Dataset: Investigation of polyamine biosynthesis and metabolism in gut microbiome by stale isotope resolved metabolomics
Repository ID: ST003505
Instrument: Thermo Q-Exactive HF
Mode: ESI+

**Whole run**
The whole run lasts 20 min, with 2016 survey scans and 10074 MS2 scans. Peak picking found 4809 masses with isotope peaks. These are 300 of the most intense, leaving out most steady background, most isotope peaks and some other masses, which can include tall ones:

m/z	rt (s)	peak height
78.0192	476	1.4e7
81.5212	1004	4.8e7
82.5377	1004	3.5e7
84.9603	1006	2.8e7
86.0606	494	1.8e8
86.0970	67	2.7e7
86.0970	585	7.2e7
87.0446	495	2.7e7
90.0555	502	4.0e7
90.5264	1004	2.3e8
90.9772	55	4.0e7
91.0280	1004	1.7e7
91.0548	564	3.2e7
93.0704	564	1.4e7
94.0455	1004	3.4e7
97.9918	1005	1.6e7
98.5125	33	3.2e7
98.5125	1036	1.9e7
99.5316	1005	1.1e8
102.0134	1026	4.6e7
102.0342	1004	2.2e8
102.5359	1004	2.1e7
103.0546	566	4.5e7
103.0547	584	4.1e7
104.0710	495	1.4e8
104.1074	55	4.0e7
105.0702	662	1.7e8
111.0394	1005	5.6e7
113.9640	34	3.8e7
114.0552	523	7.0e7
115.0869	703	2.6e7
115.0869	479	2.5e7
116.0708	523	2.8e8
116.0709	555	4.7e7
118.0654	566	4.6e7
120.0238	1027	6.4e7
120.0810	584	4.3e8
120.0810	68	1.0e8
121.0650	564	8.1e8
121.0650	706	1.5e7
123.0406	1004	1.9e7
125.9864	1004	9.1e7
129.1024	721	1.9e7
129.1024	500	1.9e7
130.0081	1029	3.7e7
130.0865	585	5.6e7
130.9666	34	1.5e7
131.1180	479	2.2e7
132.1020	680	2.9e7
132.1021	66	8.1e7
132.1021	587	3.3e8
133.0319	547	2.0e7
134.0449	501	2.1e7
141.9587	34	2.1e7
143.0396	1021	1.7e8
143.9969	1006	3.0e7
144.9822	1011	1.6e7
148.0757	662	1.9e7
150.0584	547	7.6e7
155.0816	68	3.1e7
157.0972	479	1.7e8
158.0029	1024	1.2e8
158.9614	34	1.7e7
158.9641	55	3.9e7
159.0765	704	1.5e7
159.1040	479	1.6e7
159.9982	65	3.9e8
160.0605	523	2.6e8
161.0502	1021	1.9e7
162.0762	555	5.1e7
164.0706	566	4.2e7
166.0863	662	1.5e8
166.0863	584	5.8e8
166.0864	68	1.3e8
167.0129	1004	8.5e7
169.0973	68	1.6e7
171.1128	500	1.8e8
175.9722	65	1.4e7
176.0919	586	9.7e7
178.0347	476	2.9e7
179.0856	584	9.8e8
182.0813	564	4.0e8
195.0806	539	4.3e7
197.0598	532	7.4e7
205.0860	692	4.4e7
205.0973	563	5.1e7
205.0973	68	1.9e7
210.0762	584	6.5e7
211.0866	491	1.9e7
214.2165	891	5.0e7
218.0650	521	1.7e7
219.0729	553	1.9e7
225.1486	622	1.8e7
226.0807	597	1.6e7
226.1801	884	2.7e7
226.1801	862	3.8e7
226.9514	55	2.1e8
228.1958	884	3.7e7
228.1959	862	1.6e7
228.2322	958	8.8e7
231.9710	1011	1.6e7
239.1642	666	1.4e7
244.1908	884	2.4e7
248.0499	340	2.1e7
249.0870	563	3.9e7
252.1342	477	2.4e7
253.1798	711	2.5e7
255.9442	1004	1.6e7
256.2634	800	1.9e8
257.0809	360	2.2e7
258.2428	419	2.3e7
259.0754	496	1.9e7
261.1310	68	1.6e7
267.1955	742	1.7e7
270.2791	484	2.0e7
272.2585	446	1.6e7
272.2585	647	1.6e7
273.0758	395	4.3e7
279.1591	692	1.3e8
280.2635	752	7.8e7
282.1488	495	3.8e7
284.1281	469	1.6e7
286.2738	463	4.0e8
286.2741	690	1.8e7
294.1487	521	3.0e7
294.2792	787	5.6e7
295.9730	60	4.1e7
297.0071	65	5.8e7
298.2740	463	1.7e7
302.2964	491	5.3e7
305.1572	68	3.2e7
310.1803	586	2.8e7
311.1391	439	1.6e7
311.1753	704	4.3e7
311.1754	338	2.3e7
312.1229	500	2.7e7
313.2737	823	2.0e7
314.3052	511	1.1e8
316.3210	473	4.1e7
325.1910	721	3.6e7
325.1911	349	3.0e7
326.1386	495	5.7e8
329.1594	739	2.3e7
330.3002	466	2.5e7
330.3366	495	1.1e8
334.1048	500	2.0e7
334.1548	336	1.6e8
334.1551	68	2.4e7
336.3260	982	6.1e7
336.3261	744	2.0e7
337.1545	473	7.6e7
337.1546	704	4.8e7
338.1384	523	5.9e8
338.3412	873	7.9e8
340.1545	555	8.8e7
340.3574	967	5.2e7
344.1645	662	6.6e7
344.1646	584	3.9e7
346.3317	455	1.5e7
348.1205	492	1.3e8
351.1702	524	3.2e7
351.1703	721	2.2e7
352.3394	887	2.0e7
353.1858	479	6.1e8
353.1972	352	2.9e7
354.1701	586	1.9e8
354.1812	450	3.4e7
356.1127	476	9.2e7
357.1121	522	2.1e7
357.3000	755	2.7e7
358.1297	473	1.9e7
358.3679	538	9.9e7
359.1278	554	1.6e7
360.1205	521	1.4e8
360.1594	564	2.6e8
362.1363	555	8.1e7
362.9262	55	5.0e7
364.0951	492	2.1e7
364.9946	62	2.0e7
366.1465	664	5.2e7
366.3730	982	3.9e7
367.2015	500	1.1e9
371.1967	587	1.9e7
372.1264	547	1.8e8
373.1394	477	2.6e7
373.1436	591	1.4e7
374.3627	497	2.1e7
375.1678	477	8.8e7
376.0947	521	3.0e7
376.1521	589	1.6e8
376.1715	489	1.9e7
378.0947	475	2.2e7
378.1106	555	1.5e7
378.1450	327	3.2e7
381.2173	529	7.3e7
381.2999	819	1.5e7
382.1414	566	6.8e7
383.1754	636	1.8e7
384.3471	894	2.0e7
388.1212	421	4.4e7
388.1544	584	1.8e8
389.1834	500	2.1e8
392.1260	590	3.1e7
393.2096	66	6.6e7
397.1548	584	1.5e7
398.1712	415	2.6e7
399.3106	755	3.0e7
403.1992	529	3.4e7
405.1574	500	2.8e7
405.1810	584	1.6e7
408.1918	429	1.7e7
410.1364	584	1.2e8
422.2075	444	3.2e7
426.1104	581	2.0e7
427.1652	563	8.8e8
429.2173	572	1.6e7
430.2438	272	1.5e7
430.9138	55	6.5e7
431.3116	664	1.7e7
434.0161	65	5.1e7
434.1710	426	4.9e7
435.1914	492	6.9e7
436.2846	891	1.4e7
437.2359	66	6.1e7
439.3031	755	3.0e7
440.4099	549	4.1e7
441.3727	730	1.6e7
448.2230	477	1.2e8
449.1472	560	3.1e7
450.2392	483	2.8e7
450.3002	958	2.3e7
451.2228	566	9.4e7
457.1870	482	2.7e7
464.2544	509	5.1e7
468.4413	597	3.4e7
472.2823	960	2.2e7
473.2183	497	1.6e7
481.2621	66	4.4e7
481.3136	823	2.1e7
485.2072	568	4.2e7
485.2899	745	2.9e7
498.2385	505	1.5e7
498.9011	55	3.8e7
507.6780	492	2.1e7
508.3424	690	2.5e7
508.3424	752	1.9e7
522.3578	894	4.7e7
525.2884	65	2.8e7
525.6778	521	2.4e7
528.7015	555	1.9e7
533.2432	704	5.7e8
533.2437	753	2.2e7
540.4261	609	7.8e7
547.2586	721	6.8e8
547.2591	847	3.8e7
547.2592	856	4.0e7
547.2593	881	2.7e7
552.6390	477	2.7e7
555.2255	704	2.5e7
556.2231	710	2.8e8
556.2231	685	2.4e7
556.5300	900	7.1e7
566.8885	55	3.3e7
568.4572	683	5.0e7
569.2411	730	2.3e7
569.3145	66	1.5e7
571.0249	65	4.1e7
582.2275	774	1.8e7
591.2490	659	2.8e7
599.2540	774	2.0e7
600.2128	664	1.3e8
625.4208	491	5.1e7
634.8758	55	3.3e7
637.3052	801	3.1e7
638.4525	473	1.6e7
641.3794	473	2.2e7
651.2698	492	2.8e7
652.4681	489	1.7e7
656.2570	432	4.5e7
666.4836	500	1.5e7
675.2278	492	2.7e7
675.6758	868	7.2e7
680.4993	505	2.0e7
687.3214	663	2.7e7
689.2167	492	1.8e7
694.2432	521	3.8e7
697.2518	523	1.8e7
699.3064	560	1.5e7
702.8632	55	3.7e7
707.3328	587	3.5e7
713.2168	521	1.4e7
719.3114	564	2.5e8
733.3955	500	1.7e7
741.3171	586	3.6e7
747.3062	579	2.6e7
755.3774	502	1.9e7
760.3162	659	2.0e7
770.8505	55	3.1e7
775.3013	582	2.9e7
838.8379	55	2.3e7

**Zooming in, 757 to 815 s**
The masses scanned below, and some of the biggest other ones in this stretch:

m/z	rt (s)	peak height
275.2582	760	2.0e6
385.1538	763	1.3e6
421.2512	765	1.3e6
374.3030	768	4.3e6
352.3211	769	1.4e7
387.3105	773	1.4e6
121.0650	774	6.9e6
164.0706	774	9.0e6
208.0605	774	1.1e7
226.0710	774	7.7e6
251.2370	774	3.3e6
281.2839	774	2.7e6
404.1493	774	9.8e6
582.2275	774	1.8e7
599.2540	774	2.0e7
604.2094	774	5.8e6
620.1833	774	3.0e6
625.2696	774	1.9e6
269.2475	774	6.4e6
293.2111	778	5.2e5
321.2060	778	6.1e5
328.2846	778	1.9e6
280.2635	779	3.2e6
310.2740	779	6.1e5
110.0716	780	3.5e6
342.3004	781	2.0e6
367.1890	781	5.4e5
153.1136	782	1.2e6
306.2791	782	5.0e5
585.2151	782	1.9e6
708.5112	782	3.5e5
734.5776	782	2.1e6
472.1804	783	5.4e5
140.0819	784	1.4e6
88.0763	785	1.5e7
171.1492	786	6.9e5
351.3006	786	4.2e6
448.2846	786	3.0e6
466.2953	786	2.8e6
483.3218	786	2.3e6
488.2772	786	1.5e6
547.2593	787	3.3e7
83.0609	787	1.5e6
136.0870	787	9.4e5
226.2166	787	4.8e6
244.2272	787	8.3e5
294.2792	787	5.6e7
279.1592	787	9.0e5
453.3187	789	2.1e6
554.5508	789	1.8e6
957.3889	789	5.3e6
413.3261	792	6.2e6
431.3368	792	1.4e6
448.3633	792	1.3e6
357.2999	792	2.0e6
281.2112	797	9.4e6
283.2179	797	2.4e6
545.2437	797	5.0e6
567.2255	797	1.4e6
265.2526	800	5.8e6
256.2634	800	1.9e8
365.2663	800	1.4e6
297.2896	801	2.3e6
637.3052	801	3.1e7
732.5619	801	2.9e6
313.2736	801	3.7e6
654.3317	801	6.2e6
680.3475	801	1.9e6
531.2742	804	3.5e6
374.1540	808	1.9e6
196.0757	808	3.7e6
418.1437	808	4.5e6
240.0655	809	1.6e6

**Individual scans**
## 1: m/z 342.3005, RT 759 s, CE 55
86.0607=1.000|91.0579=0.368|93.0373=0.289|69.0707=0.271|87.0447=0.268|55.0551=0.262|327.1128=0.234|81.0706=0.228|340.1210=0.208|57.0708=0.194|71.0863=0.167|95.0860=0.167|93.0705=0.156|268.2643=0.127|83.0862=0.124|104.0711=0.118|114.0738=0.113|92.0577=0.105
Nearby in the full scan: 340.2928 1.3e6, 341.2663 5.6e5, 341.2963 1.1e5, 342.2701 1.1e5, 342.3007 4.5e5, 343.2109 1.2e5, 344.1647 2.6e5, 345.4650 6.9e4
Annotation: Assigned ions: 86.0607 C4H8NO+, 69.0707 C5H9+. Tentatively GABA-C16:0, CCCCCCCCCCCCCCCC(=O)NCCCC(=O)O or a related isomer (C20H39NO3, [M+H]+).

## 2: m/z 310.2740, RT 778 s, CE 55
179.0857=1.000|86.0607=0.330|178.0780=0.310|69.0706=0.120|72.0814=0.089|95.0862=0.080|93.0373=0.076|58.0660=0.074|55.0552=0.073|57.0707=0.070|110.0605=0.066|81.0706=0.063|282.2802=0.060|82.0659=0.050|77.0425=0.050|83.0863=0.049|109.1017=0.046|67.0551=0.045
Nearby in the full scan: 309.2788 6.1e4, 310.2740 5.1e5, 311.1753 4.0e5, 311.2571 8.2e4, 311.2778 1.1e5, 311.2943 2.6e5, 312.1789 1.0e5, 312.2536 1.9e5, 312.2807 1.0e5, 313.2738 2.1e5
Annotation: Best ion formula, uncertain: C19H36NO2+. Another ion of the same compound would help confirm this. Much of the strong signal is not assigned to this ion.

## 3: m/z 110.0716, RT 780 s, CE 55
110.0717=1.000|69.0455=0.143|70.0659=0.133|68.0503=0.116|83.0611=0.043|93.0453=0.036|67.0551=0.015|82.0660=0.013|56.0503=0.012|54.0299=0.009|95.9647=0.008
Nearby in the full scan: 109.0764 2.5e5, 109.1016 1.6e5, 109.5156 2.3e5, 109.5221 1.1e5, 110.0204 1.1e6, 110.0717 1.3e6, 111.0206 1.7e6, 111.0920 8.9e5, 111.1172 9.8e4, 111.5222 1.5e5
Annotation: Assigned product ions: 83.0611 C4H7N2+, 70.0659 C4H8N+, 69.0455 C3H5N2+, 68.0503 C4H6N+. The ion is C5H8N3+.

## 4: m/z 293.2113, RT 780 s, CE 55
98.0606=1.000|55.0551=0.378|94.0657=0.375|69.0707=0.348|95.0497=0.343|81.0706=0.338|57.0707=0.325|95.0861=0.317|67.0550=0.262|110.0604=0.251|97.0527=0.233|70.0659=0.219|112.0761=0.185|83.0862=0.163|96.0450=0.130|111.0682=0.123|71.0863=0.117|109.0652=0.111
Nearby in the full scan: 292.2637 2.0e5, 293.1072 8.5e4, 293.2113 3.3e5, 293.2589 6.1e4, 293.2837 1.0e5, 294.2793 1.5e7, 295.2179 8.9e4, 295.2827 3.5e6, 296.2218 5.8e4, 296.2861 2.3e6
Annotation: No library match. No formula scored well. Low-mass fragments fit 95.0861 C7H11+, 95.0497 C6H7O+, 81.0706 C6H9+, 69.0707 C5H9+, 67.0550 C5H7+.

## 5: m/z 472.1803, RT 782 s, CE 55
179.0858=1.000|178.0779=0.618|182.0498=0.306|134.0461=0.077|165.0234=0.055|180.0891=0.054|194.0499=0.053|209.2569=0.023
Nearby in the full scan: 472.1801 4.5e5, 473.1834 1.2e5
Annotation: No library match. No formula scored well.

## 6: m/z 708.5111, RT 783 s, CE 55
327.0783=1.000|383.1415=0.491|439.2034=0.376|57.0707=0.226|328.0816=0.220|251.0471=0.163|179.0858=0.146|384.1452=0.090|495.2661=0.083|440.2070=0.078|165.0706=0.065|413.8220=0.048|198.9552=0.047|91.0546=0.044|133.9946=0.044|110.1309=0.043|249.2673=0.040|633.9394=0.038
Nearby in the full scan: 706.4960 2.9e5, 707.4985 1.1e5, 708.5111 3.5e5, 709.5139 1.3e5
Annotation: Best ion formula, uncertain: C44H71NO4P+.

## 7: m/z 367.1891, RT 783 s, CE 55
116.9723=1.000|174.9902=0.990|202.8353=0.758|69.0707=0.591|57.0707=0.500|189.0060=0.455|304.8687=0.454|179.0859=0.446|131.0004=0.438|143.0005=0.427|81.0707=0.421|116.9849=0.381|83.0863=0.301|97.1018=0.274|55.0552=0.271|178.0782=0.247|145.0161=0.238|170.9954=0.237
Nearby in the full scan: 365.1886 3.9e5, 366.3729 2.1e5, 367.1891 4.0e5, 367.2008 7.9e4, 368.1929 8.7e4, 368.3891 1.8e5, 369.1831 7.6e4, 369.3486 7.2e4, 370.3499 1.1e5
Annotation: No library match. No formula scored well. Low-mass fragments fit 97.1018 C7H13+, 83.0863 C6H11+, 81.0707 C6H9+, 69.0707 C5H9+.

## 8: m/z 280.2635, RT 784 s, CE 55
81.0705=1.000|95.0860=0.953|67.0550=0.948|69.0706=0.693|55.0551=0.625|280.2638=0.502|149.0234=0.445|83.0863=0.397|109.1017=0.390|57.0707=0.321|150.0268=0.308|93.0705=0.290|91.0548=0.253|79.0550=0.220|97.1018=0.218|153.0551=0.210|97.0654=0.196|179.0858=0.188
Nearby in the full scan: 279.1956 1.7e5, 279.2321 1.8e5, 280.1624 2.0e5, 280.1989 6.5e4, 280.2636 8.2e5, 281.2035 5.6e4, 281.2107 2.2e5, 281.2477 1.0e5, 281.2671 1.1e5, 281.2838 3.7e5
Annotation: Assigned ions: 95.0860 C7H11+, 81.0705 C6H9+. Tentatively the lipid FA 18:2 amide (C18H33NO, [M+H]+).

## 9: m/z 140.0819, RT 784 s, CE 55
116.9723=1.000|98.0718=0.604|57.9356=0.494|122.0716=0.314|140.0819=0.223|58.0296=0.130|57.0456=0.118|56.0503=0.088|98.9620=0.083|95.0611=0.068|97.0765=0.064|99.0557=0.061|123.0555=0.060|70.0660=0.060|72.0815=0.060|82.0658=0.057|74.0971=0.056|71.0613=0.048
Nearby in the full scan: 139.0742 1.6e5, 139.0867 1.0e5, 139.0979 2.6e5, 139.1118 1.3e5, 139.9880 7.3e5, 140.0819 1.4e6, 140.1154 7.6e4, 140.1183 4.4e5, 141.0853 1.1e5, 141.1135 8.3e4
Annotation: Assigned product ions: 122.0716 C6H8N3+, 98.0718 C4H8N3+, 58.0296 C2H4NO+. Likely formula C6H9N3O ([M+H]+, ion C6H10N3O+).

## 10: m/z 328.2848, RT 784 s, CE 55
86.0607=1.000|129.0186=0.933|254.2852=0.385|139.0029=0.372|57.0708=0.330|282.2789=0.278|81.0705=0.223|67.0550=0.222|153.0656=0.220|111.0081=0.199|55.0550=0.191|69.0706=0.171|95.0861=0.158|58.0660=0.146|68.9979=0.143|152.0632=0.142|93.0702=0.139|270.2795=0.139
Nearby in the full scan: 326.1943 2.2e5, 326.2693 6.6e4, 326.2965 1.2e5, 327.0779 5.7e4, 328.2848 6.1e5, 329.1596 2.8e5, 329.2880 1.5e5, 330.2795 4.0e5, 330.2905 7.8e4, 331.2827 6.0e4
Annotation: Peaks explained: 254.2852 C17H36N+, 86.0607 C4H8NO+, 57.0708 C4H9+. Likely formula C19H37NO3 ([M+H]+, ion C19H38NO3+).

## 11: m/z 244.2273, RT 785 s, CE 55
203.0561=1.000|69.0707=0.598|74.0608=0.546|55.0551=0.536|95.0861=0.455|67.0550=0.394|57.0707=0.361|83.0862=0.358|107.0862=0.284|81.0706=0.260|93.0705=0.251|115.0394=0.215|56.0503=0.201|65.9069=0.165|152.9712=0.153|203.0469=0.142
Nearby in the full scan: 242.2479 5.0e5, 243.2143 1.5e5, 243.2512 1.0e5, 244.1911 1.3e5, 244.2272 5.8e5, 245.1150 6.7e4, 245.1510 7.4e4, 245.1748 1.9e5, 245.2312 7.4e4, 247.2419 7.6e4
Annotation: Fragment formulas: 69.0707 C5H9+, 55.0551 C4H7+. The ion is C14H30NO2+.

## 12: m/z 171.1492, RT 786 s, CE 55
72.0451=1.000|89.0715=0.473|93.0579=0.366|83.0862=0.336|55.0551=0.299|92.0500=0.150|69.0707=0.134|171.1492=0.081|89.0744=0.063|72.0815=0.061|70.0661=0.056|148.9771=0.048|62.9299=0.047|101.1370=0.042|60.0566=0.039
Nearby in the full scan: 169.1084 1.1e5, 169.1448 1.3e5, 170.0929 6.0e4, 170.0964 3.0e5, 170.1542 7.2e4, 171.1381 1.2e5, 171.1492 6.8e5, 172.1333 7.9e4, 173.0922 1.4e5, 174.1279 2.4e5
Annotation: Assigned product ions: 89.0715 C3H9N2O+, 83.0862 C6H11+, 72.0451 C3H6NO+. Likely formula C9H18N2O ([M+H]+, ion C9H19N2O+).
Possible structures for C9H18N2O [M+H]+ (probability): 3-Cyclohexyl-1,1-dimethylurea, CN(C)C(=O)NC1CCCCC1 (17%); not listed (83%)

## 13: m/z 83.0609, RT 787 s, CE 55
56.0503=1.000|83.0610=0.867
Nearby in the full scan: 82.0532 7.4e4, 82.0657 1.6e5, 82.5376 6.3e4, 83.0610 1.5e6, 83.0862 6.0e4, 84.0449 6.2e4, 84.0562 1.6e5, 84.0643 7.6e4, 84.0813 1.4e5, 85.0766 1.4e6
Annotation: Likely formula C4H6N2 ([M+H]+, ion C4H7N2+).
Possible structures for C4H6N2 [M+H]+ (probability): Fomepizole, Cc1cn[nH]c1 (29%); 4-methylimidazole, Cc1cnc[nH]1 (8%); 1-Methylimidazole, Cn1ccnc1 (8%); 2-Methylimidazole, Cc1ncc[nH]1 (4%); not listed (51%)

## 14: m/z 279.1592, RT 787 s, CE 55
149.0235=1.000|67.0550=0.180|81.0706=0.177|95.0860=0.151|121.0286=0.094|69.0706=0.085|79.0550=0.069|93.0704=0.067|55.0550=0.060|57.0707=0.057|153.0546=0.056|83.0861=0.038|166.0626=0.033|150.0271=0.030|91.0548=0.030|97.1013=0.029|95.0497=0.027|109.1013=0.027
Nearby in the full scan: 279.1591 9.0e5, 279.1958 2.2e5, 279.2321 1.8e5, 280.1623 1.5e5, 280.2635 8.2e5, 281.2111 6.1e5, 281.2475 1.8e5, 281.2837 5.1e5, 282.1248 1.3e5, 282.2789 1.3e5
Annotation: Assigned product ions: 149.0235 C8H5O3+, 121.0286 C7H5O2+, 95.0860 C7H11+, 81.0706 C6H9+, 69.0706 C5H9+, 67.0550 C5H7+. Likely formula C16H22O4 ([M+H]+, ion C16H23O4+). Class: Benzene and substituted derivatives.

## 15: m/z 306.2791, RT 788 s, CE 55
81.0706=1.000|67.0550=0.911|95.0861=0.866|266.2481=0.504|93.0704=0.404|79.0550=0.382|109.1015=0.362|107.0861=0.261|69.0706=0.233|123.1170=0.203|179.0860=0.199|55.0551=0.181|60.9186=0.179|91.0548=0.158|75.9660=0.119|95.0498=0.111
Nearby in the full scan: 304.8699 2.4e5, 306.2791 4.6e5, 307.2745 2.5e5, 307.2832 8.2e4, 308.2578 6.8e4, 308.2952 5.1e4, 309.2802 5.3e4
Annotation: Fragments: 95.0861 C7H11+, 93.0704 C7H9+, 81.0706 C6H9+, 67.0550 C5H7+. Tentatively the lipid NAE 18:2 (C20H37NO2, [M+H-H2O]+).

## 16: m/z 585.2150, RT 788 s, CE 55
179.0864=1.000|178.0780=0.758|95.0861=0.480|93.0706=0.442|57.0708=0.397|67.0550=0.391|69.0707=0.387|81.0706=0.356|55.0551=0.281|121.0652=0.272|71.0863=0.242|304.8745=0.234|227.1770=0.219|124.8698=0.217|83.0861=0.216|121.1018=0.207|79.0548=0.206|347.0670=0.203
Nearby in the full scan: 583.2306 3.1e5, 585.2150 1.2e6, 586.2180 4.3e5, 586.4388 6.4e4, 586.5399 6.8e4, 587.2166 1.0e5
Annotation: Likely formula C35H34N2O4 ([M+K]+, ion C35H34KN2O4+). Another ion of the same compound would help confirm this.

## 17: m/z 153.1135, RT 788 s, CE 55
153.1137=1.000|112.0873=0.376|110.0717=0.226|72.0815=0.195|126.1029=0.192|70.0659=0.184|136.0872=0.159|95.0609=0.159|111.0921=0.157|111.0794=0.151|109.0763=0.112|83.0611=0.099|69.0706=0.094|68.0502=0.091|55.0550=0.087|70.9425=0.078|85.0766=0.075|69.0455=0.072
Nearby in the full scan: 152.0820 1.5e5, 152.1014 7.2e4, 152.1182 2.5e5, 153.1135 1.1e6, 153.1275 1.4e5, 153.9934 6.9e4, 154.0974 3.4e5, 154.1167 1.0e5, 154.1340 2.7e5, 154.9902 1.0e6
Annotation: Assigned product ions: 112.0873 C5H10N3+, 110.0717 C5H8N3+, 72.0815 C4H10N+. The ion is C7H13N4+.

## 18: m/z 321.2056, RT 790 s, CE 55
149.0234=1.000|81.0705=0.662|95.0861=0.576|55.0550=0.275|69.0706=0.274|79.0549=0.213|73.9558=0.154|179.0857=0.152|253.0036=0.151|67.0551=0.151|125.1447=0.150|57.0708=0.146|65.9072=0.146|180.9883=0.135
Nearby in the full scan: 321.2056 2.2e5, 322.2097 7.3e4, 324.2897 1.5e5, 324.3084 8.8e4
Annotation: Peaks explained: 149.0234 C8H5O3+, 81.0705 C6H9+. Best ion formula, uncertain: C19H29O4+.

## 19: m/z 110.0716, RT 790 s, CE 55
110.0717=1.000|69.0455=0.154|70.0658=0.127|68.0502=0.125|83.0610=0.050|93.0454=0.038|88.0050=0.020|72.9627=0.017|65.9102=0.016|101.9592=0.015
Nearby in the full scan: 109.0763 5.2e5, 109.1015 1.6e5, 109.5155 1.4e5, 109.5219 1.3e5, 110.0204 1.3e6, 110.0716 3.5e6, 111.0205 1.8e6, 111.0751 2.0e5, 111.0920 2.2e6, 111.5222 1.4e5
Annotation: Peaks explained: 83.0610 C4H7N2+, 70.0658 C4H8N+, 69.0455 C3H5N2+, 68.0502 C4H6N+. The ion is C5H8N3+.

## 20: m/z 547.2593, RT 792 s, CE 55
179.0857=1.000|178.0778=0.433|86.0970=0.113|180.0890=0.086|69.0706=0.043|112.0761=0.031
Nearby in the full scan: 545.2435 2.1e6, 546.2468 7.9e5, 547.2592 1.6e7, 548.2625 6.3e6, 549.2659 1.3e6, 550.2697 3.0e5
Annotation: Fragments: 179.0857 C14H11+, 86.0970 C5H12N+, 69.0706 C5H9+. Best ion formula, uncertain: C35H35N2O4+.

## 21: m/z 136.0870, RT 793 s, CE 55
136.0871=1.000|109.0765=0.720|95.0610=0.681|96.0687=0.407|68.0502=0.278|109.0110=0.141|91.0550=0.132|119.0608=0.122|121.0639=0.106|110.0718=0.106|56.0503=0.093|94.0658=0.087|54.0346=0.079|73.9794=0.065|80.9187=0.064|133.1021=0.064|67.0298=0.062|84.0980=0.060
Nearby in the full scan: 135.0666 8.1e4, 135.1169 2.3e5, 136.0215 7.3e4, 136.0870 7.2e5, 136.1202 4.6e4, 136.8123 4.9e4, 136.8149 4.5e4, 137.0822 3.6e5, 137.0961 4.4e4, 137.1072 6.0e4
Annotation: Peaks explained: 119.0608 C7H7N2+, 109.0765 C6H9N2+, 95.0610 C5H7N2+, 68.0502 C4H6N+. The ion is C7H10N3+.

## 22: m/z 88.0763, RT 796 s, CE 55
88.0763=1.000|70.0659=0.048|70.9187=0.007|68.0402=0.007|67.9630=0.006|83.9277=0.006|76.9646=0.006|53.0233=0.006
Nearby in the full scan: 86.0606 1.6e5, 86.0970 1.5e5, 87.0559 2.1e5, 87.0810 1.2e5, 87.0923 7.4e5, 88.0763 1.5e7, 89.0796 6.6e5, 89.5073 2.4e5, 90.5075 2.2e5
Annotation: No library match. No formula scored well. Mass differences fit H2O to 70.0659. Low-mass fragments fit 70.0659 C4H8N+. Possible markers: 70.0659 (proline immonium).

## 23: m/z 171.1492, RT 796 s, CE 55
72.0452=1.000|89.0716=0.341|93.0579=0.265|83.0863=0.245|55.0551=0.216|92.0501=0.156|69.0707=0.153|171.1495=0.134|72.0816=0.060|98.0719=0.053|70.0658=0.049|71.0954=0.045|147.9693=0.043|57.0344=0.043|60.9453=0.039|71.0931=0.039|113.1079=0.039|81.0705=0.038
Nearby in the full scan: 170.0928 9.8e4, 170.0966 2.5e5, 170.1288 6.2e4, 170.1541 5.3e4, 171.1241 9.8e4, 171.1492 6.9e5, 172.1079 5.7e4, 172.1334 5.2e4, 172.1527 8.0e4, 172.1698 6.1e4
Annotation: Assigned product ions: 89.0716 C3H9N2O+, 72.0452 C3H6NO+. Likely formula C9H18N2O ([M+H]+, ion C9H19N2O+).
Possible structures for C9H18N2O [M+H]+ (probability): 3-Cyclohexyl-1,1-dimethylurea, CN(C)C(=O)NC1CCCCC1 (17%); not listed (83%)

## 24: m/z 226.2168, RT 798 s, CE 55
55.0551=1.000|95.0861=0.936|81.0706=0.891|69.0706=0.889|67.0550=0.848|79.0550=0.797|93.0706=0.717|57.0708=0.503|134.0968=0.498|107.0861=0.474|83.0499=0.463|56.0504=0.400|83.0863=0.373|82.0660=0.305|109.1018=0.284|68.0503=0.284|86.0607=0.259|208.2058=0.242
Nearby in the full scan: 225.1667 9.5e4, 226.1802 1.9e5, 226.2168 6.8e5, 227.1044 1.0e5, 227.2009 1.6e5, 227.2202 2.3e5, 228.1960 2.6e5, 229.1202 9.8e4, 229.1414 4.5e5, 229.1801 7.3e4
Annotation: Fragment formulas: 95.0861 C7H11+, 55.0551 C4H7+. Likely formula C14H27NO ([M+H]+, ion C14H28NO+).

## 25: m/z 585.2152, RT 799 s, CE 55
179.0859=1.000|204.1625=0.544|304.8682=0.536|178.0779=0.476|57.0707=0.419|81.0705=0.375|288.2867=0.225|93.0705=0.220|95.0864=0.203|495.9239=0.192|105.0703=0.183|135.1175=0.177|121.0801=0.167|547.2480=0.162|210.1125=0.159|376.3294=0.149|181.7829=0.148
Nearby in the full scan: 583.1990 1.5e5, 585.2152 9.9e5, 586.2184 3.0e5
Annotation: Likely formula C35H34N2O4 ([M+K]+, ion C35H34KN2O4+). Another ion of the same compound would help confirm this.

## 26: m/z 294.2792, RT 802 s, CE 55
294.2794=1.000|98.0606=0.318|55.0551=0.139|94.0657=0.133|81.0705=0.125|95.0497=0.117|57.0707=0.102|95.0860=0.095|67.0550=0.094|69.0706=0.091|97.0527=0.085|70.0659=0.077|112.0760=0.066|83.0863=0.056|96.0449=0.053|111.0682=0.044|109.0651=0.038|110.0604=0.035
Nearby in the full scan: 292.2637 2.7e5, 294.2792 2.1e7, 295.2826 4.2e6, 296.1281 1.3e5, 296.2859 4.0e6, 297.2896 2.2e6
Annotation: Likely formula C19H35NO ([M+H]+, ion C19H36NO+).

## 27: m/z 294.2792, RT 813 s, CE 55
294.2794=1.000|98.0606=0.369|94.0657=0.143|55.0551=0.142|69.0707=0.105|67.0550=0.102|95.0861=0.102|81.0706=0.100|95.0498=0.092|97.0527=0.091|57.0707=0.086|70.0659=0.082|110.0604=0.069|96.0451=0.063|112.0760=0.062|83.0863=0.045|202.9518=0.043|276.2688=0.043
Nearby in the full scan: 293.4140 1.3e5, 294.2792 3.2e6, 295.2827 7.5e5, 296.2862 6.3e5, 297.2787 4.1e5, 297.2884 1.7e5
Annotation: Likely formula C19H35NO ([M+H]+, ion C19H36NO+).

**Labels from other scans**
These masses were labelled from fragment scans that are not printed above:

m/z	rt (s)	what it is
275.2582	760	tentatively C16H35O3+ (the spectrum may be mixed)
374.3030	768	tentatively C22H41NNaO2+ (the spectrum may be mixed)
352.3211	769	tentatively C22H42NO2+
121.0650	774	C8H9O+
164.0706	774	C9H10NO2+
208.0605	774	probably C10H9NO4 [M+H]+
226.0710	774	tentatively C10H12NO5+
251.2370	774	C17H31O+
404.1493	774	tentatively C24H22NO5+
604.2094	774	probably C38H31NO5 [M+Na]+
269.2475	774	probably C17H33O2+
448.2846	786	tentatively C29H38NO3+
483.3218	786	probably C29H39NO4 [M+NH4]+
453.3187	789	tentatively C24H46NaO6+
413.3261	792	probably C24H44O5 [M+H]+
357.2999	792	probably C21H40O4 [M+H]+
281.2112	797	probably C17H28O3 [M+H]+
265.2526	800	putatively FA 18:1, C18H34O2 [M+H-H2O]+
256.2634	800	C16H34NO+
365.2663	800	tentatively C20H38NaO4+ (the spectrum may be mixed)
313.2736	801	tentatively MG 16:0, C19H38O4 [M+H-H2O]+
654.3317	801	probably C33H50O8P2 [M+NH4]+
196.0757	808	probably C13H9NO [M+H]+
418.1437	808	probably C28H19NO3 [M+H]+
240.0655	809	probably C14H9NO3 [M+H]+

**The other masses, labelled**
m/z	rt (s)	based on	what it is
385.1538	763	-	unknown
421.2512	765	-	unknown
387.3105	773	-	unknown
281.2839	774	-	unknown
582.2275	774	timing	probably [M+H]+ of the molecule that gives 604.2094 (C38H31NO5)
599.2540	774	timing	probably [M+NH4]+ of the molecule that gives 604.2094 (C38H31NO5)
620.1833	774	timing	probably [M+K]+ of the molecule that gives 604.2094 (C38H31NO5)
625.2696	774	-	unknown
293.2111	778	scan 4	unknown
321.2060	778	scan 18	tentatively C19H29O4+
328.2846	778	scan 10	probably C19H37NO3 [M+H]+
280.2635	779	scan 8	tentatively FA 18:2 amide, C18H33NO [M+H]+
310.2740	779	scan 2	tentatively C19H36NO2+ (the spectrum may be mixed)
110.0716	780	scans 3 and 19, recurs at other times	C5H8N3+ (perhaps background, or a peak's tail)
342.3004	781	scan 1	tentatively GABA-C16:0 or an isomer, C20H39NO3 [M+H]+
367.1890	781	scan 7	unknown
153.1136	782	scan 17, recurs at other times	C7H13N4+ (perhaps background, or a peak's tail)
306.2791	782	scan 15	tentatively NAE 18:2, C20H37NO2 [M+H-H2O]+
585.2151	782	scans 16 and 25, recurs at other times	probably C35H34N2O4 [M+K]+ (perhaps background, or a peak's tail)
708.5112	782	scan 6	tentatively C44H71NO4P+
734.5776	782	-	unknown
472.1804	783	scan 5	unknown
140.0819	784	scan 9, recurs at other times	probably C6H9N3O [M+H]+ (perhaps background, or a peak's tail)
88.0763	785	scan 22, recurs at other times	unknown (perhaps background, or a peak's tail)
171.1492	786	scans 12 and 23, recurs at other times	probably C9H18N2O [M+H]+ (perhaps background, or a peak's tail)
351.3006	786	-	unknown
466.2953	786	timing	probably [M+H]+ of the molecule that gives 483.3218 (C29H39NO4)
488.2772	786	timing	probably [M+Na]+ of the molecule that gives 483.3218 (C29H39NO4)
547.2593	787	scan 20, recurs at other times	tentatively C35H35N2O4+ (perhaps background, or a peak's tail)
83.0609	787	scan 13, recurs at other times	probably C4H6N2 [M+H]+ (perhaps background, or a peak's tail)
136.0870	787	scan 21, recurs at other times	C7H10N3+ (perhaps background, or a peak's tail)
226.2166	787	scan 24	probably C14H27NO [M+H]+
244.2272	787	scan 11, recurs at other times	C14H30NO2+ (perhaps background, or a peak's tail)
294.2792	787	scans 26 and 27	probably C19H35NO [M+H]+
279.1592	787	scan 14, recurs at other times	probably C16H22O4 [M+H]+ (perhaps background, or a peak's tail)
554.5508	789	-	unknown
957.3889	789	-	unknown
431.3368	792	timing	probably [M+H]+ of the molecule that gives 453.3187 (tentatively C24H46O6)
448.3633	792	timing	probably [M+NH4]+ of the molecule that gives 453.3187 (tentatively C24H46O6)
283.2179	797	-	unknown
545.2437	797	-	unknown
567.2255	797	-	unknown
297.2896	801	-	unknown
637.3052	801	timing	probably [M+H]+ of the molecule that gives 654.3317 (C33H50O8P2)
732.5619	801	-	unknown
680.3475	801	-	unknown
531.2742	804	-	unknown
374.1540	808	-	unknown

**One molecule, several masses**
- At 774 s, 4 masses probably come from one molecule, C38H31NO5: 604.2094 [M+Na]+, 582.2275 [M+H]+, 599.2540 [M+NH4]+ and 620.1833 [M+K]+.
- At 786 s, 3 masses probably come from one molecule, C29H39NO4: 483.3218 [M+NH4]+, 466.2953 [M+H]+ and 488.2772 [M+Na]+.
- At 789 s, 3 masses probably come from one molecule, C24H46O6: 453.3187 [M+Na]+, 431.3368 [M+H]+ and 448.3633 [M+NH4]+.
- At 801 s, 2 masses probably come from one molecule, C33H50O8P2: 654.3317 [M+NH4]+ and 637.3052 [M+H]+.